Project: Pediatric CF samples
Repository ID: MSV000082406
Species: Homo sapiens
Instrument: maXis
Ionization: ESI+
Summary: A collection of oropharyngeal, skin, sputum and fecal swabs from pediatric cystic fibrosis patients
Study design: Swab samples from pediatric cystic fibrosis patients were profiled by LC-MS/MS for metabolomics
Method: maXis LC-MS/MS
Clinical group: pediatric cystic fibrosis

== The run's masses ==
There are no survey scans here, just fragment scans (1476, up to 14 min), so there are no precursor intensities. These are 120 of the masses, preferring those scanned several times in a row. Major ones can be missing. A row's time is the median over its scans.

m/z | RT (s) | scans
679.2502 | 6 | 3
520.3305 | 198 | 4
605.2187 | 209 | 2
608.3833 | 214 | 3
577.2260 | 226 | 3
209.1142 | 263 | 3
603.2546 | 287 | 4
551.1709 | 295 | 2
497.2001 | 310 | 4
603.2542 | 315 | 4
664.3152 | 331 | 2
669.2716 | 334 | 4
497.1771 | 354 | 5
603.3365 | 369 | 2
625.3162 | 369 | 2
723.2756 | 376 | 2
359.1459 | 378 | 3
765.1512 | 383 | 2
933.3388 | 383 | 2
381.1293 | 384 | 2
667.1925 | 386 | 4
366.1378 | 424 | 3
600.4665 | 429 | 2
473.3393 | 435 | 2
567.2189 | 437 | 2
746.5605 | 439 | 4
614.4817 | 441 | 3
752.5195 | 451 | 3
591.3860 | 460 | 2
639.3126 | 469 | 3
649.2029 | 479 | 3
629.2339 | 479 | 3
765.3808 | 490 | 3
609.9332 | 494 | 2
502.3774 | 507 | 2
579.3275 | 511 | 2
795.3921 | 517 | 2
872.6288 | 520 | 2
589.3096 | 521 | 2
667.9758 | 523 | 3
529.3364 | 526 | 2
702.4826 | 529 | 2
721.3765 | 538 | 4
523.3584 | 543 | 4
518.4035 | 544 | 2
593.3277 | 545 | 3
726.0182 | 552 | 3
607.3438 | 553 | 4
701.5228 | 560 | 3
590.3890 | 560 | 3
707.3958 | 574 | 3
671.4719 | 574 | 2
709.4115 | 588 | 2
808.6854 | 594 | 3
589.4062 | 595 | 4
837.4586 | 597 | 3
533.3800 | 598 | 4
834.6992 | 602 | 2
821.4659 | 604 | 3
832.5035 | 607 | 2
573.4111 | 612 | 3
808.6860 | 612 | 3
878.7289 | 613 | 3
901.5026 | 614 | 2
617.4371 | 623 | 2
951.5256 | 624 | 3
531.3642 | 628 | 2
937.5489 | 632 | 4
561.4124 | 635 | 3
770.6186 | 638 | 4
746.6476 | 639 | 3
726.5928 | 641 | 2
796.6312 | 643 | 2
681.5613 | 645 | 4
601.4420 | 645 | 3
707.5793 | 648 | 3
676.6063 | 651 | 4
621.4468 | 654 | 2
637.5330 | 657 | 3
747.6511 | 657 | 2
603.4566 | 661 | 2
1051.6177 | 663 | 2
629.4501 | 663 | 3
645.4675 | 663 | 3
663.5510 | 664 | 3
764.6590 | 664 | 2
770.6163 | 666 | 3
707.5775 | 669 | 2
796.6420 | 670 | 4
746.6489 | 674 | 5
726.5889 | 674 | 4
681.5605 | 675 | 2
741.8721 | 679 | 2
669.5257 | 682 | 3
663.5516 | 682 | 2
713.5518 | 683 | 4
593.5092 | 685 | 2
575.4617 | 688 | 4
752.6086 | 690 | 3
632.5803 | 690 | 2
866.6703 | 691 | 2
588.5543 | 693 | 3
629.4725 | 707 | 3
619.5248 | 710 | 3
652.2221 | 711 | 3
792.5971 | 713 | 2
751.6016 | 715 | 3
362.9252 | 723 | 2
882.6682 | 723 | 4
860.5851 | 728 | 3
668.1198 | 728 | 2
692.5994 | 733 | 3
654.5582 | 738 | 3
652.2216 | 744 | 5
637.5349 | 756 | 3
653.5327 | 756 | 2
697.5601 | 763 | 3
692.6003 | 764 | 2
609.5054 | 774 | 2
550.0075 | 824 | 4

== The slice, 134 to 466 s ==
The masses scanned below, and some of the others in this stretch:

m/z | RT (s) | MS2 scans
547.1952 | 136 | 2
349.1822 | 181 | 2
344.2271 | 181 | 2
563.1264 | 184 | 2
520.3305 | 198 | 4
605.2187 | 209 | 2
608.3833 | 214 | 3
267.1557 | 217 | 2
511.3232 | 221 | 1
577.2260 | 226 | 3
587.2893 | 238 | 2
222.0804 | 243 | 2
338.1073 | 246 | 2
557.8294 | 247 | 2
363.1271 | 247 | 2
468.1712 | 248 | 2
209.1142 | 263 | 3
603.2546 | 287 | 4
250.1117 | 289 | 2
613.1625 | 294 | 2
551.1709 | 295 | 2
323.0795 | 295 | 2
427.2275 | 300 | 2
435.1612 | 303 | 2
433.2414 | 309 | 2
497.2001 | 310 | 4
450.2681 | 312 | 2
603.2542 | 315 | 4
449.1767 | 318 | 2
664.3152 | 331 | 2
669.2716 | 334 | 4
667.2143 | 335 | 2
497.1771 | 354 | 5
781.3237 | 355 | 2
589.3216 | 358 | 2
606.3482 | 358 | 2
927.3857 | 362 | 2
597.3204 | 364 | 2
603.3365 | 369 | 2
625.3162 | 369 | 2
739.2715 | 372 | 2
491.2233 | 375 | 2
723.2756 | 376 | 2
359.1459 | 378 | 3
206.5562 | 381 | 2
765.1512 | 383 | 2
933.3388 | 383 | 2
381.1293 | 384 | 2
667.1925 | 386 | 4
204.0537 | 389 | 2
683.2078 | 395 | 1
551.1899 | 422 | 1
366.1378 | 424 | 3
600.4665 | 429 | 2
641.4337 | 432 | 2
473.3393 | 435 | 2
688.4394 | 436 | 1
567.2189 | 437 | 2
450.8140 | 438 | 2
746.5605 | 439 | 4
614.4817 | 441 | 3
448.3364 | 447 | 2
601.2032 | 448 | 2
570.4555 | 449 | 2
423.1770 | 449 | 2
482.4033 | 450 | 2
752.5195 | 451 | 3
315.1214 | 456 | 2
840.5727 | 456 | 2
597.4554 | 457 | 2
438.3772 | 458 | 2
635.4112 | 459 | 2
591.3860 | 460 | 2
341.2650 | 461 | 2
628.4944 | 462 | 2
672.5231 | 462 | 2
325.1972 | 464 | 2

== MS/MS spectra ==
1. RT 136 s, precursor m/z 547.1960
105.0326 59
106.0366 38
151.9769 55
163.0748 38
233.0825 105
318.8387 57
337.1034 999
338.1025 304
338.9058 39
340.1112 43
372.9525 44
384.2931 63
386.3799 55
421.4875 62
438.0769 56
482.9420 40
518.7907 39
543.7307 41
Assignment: Formula candidates: C26H36NaO9S+, score 0.08.

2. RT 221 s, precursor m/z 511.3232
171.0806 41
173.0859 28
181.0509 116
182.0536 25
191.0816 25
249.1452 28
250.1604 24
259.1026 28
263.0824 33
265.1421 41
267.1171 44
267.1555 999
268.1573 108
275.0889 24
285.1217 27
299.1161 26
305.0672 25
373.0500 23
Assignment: Ion formula C26H48NaO8+; adduct and structure open.
Annotated peaks:
  m/z 267.1555 C13H24NaO4+
  m/z 265.1421 C15H21O4+
  m/z 171.0806 C12H11O+

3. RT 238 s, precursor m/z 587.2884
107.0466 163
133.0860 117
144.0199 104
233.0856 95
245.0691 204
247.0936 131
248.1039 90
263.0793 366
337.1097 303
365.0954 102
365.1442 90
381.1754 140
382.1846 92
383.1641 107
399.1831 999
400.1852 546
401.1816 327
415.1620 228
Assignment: Small ions: 133.0860 C6H13O3+.

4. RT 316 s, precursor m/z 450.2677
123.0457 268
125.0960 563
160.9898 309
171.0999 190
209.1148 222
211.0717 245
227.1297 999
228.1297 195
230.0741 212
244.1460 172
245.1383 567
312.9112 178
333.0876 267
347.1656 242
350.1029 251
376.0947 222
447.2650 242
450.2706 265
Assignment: Tentative composition C21H40NO9+. This scan alone may not settle the call.

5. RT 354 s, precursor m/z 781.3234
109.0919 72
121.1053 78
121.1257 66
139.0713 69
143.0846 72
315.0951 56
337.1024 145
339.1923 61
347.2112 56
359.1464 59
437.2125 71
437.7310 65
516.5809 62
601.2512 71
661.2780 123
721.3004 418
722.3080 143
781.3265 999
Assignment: Ion formula C36H54NaO17+; adduct and structure open.
Annotated peaks:
  m/z 781.3265 C36H54NaO17+ precursor
  m/z 722.3080 C34H51NaO15+•
  m/z 721.3004 C34H50NaO15+
  m/z 661.2780 C32H46NaO13+
  m/z 437.2125 C21H34NaO8+
  m/z 339.1923 C20H28NaO3+
  m/z 337.1024 C18H18NaO5+
  m/z 143.0846 C11H11+

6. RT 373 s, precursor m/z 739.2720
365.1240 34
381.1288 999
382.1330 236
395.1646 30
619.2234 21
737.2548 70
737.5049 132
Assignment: Ion formula C40H44NaO12+; adduct and structure open.
Annotated peaks:
  m/z 381.1288 C20H22NaO6+

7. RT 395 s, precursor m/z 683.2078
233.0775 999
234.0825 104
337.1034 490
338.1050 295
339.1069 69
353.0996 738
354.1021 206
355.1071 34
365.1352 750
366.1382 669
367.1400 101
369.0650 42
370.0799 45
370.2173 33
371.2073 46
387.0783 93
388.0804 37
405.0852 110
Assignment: Likely formula C18H18O6 ([2M+Na]+, ion C36H36NaO12+). Another ion of the same compound would help confirm this.
Annotated peaks:
  m/z 365.1352 C20H22NaO5+
  m/z 337.1034 C18H18NaO5+
  m/z 233.0775 C11H14NaO4+

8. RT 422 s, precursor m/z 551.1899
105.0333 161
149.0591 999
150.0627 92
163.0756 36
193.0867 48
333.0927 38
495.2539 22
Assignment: Likely formula C30H30O10 ([M+H]+, ion C30H31O10+). Class: Benzene and substituted derivatives.
Annotated peaks:
  m/z 149.0591 C9H9O2+
  m/z 105.0333 C7H5O+
Chance of each structure for C30H30O10 [M+H]+:
  O=C(OCCOCCOC(=O)c1ccccc1C(=O)OCCOCCOC(=O)c1ccccc1)c1ccccc1 (in silico) (22%)
  other (78%)

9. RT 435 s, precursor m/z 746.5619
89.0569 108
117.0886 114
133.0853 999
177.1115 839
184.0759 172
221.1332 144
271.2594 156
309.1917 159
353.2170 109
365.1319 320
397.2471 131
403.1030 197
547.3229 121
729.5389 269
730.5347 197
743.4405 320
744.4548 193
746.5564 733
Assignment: Likely formula C37H76O13 ([M+NH4]+, ion C37H80NO13+).

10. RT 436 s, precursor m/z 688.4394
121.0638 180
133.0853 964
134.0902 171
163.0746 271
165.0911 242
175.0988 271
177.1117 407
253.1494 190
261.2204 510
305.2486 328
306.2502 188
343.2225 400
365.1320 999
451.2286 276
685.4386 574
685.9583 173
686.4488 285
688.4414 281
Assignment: Small ions: 165.0911 C10H13O2+.

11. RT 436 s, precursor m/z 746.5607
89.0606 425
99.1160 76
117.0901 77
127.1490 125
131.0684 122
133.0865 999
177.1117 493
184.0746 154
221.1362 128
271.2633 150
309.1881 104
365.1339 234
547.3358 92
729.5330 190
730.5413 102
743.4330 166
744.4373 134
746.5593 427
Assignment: Likely formula C37H76O13 ([M+NH4]+, ion C37H80NO13+).
Annotated peaks:
  m/z 746.5593 C37H80NO13+ precursor
  m/z 729.5330 C37H77O13+
  m/z 271.2633 C17H35O2+
  m/z 177.1117 C8H17O4+
  m/z 133.0865 C6H13O3+
  m/z 117.0901 C6H13O2+
  m/z 99.1160 C7H15+
Chance of each structure for C37H76O13 [M+NH4]+:
  CCCCCCCCCCCCCOCCOCCOCCOCCOCCOCCOCCOCCOCCOCCOCCOCCO (29%)
  CC(C)CCCCCCCCCCOCCOCCOCCOCCOCCOCCOCCOCCOCCOCCOCCOCCO (3%)
  other (68%)

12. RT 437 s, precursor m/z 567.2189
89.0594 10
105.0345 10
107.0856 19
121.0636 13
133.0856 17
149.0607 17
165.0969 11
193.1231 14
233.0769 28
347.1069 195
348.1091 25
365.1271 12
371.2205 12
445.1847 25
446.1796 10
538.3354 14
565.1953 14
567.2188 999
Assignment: Tentative composition C29H36NaO10+. This scan alone may not settle the call.

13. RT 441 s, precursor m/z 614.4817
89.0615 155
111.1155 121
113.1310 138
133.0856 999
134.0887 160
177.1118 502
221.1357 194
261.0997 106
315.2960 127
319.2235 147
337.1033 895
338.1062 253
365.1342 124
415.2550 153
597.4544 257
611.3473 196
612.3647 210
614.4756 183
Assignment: Ion formula C31H68NO10+; adduct and structure open. This scan alone may not settle the call.

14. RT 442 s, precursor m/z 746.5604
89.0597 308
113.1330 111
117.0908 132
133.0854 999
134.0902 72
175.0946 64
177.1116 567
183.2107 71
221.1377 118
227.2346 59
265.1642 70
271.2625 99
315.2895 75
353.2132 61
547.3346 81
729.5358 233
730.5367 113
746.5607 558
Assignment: Tentative composition C37H80NO13+.
Annotated peaks:
  m/z 746.5607 C37H80NO13+ precursor
  m/z 729.5358 C37H77O13+
  m/z 315.2895 C19H39O3+
  m/z 271.2625 C17H35O2+
  m/z 265.1642 C12H25O6+
  m/z 221.1377 C10H21O5+
  m/z 183.2107 C13H27+
  m/z 177.1116 C8H17O4+
  m/z 133.0854 C6H13O3+
  m/z 117.0908 C6H13O2+
  m/z 113.1330 C8H17+
  m/z 89.0597 C4H9O2+
Chance of each structure for C37H76O13 [M+NH4]+:
  CCCCCCCCCCCCCOCCOCCOCCOCCOCCOCCOCCOCCOCCOCCOCCOCCO (28%)
  CC(C)CCCCCCCCCCOCCOCCOCCOCCOCCOCCOCCOCCOCCOCCOCCOCCO (4%)
  CCCCCCC(CCCCC)COCCOCCOCCOCCOCCOCCOCCOCCOCCOCCOCCOCCO (3%)
  other (65%)

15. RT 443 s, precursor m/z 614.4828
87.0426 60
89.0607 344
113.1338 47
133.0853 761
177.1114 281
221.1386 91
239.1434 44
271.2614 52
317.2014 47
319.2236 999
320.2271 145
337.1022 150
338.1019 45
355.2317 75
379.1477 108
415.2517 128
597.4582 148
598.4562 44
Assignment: Likely formula C31H64O10 ([M+NH4]+, ion C31H68NO10+).

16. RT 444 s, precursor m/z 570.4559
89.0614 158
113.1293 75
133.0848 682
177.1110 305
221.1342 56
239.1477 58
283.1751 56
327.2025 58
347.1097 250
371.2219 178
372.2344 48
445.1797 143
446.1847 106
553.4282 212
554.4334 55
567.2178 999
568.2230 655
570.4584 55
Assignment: Tentative composition C29H64NO9+. This scan alone may not settle the call. Much of the strong signal is not assigned to this ion.

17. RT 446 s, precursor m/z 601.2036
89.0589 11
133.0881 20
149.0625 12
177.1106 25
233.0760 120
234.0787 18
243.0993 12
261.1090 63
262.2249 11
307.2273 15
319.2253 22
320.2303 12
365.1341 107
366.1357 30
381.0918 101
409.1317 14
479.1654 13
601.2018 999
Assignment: Tentative composition C32H34NaO10+. This scan alone may not settle the call.
Annotated peaks:
  m/z 601.2018 C32H34NaO10+ precursor
  m/z 479.1654 C25H28NaO8+
  m/z 381.0918 C19H18NaO7+
  m/z 365.1341 C20H22NaO5+
  m/z 261.1090 C13H18NaO4+
  m/z 243.0993 C13H16NaO3+
  m/z 177.1106 C8H17O4+
  m/z 89.0589 C4H9O2+

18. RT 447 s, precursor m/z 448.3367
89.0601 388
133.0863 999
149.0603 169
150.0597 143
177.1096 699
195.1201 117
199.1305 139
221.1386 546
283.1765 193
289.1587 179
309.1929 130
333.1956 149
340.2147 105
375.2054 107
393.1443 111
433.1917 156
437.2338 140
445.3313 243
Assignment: Tentative composition C25H47NNaO4+. Another ion of the same compound would help confirm this.

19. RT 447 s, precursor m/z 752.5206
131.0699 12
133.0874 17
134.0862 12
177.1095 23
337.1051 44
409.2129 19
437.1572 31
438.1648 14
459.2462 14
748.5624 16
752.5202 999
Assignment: Tentative composition C42H75NO8P+. This scan alone may not settle the call.

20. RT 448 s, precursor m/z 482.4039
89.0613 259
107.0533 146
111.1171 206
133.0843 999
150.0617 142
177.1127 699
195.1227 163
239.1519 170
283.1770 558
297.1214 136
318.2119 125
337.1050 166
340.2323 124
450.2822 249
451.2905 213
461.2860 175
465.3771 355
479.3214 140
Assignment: Ion formula C25H56NO7+; adduct and structure open. This scan alone may not settle the call. Much of the strong signal is not assigned to this ion.

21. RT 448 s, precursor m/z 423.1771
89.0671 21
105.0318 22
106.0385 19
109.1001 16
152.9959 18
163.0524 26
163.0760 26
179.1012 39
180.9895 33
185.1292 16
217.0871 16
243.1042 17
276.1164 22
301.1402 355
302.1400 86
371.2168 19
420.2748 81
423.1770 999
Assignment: Tentative composition C23H28NaO6+.
Annotated peaks:
  m/z 423.1770 C23H28NaO6+ precursor
  m/z 301.1402 C16H22NaO4+
  m/z 109.1001 C8H13+

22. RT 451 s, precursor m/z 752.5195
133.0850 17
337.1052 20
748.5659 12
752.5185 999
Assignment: Tentative composition C42H75NO8P+. This scan alone may not settle the call.

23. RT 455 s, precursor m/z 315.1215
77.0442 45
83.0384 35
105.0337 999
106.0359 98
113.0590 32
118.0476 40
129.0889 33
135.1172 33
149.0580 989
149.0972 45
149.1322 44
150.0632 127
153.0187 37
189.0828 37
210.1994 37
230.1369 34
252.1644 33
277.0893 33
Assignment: Ion formula C18H19O5+; adduct and structure open. This scan alone may not settle the call. Much of the strong signal is not assigned to this ion.

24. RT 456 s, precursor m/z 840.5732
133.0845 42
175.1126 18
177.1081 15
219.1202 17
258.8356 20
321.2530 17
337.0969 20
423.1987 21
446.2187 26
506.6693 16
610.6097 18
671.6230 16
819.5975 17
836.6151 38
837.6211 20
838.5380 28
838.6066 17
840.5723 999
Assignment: Tentative composition C46H83NO10P+. This scan alone may not settle the call.

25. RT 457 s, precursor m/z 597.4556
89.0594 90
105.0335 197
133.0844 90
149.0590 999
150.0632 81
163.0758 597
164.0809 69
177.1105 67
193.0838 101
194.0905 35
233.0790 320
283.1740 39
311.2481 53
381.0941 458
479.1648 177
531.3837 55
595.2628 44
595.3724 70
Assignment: Tentative composition C31H65O10+. This scan alone may not settle the call.
Annotated peaks:
  m/z 163.0758 C10H11O2+
  m/z 149.0590 C9H9O2+
  m/z 105.0335 C7H5O+
  m/z 89.0594 C4H9O2+
Chance of each structure for C31H64O10 [M+H]+:
  CCCCCCCCCCCCCOCCOCCOCCOCCOCCOCCOCCOCCOCCO (9%)
  CC(C)CCCCCCCCCCOCCOCCOCCOCCOCCOCCOCCOCCOCCO (3%)
  other (88%)

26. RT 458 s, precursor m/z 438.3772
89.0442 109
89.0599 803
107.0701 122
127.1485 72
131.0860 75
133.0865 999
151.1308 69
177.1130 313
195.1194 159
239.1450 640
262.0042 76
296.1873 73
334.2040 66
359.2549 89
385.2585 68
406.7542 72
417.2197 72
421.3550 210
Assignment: Tentative composition C23H52NO6+.
Annotated peaks:
  m/z 131.0860 C10H11+
  m/z 127.1485 C9H19+
  m/z 107.0701 C4H11O3+
Chance of each structure for C23H48O6 [M+NH4]+:
  2-[2-[2-[2-(2-tridecoxyethoxy)ethoxy]ethoxy]ethoxy]ethanol, CCCCCCCCCCCCCOCCOCCOCCOCCOCCO (10%)
  other (90%)

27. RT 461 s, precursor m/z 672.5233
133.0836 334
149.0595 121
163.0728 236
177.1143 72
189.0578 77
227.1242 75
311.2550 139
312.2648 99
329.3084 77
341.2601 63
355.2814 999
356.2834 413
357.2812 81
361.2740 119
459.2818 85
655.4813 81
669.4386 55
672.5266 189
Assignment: Likely formula C34H70O11 ([M+NH4]+, ion C34H74NO11+). This scan alone may not settle the call.
Annotated peaks:
  m/z 672.5266 C34H74NO11+ precursor
  m/z 361.2740 C23H37O3+
  m/z 355.2814 C21H39O4+
  m/z 149.0595 C9H9O2+
Chance of each structure for C34H70O11 [M+NH4]+:
  CCCCCCCCCCCCCCOCCOCCOCCOCCOCCOCCOCCOCCOCCOCCO (11%)
  CCCCCCCCOCCOCCOCCOCCOCCOCCOCCOCCOCCOCCOCCCCCC (5%)
  CCCCCCCOCCOCCOCCOCCOCCOCCOCCOCCOCCOCCOCCCCCCC (4%)
  CCCCCCCCCCCCOCCOCCOCCOCCOCCOCCOCCOCCOCCOCCOCC (3%)
  CCCCCCCCCCOCCOCCOCCOCCOCCOCCOCCOCCOCCOCCOCCCC (3%)
  other (74%)

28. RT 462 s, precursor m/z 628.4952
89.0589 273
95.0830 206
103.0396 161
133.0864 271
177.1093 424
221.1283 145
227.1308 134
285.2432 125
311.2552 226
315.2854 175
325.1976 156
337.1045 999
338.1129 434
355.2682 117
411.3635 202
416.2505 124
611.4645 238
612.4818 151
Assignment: Small ions: 89.0589 C4H9O2+.

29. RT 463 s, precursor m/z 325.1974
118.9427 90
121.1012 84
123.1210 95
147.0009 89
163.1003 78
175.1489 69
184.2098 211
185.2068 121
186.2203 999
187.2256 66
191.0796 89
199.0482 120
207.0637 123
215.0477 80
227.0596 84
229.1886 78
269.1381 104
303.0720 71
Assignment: Tentative composition C16H30NaO5+. Another ion of the same compound would help confirm this. Much of the strong signal is not assigned to this ion.

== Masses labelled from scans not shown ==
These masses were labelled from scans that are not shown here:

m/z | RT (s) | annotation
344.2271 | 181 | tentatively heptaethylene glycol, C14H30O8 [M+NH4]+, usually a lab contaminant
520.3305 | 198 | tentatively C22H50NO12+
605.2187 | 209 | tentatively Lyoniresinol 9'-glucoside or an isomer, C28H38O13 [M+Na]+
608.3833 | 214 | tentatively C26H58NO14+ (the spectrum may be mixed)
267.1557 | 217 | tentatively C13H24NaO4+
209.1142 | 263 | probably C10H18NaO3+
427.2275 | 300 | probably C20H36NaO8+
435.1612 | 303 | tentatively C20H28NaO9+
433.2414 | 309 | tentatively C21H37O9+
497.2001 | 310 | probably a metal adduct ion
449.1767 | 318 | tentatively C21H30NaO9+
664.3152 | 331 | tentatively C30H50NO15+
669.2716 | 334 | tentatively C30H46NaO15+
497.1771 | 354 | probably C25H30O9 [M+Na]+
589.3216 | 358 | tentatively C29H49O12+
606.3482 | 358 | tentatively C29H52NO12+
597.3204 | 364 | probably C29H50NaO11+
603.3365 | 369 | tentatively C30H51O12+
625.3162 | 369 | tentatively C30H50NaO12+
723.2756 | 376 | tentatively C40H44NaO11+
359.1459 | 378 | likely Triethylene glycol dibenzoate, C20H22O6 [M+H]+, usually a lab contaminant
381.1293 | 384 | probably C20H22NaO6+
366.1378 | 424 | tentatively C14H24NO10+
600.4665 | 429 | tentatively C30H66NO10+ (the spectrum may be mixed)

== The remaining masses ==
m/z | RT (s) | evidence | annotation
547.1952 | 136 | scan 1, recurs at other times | unknown (perhaps background, or a peak's tail)
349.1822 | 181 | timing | probably [M+Na]+ of the molecule that gives 344.2271 (tentatively heptaethylene glycol), usually a lab contaminant
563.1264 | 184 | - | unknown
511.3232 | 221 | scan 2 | C26H48NaO8+
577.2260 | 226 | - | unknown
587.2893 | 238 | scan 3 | unknown
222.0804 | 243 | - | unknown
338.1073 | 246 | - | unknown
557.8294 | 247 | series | likely an ethoxylated polymer, in a series 44.026 Da apart in neutral mass
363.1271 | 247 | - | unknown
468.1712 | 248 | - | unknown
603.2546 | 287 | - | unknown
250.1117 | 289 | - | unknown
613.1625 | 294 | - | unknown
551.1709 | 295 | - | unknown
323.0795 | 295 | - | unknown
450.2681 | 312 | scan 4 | tentatively C21H40NO9+
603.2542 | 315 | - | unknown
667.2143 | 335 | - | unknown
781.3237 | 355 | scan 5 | C36H54NaO17+
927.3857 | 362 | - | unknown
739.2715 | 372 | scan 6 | C40H44NaO12+
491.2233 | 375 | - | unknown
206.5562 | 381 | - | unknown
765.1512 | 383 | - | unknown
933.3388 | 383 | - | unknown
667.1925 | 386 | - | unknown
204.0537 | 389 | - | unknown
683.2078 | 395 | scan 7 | probably C18H18O6 [2M+Na]+
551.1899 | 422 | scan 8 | probably C30H30O10 [M+H]+
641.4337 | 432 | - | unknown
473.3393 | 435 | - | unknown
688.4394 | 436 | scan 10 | unknown
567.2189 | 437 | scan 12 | tentatively C29H36NaO10+
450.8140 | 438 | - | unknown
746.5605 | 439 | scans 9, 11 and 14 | probably C37H76O13 [M+NH4]+, in a PEG-type series, so probably a contaminant
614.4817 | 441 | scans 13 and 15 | probably C31H64O10 [M+NH4]+, in a PEG-type series, so probably a contaminant
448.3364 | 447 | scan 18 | tentatively C25H47NNaO4+
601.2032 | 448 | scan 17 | tentatively C32H34NaO10+
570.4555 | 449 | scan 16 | tentatively C29H64NO9+ (the spectrum may be mixed), in a PEG-type series, so probably a contaminant
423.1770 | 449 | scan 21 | tentatively C23H28NaO6+
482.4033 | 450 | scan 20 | probably C25H56NO7+ (the spectrum may be mixed), in a PEG-type series, so probably a contaminant
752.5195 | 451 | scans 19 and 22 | tentatively C42H75NO8P+
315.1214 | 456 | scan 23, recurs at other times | probably C18H19O5+ (the spectrum may be mixed) (perhaps background, or a peak's tail)
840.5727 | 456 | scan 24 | tentatively C46H83NO10P+
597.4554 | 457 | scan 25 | tentatively C31H65O10+
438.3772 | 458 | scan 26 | tentatively C23H52NO6+, in a PEG-type series, so probably a contaminant
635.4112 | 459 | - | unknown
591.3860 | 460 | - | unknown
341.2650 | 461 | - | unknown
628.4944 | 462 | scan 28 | unknown
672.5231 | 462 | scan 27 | probably C34H70O11 [M+NH4]+
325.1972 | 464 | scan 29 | tentatively C16H30NaO5+ (the spectrum may be mixed)

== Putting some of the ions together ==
- At 181 s, 2 masses probably come from one molecule, tentatively heptaethylene glycol (C14H30O8), usually a lab contaminant: 344.2271 [M+NH4]+ and 349.1822 [M+Na]+.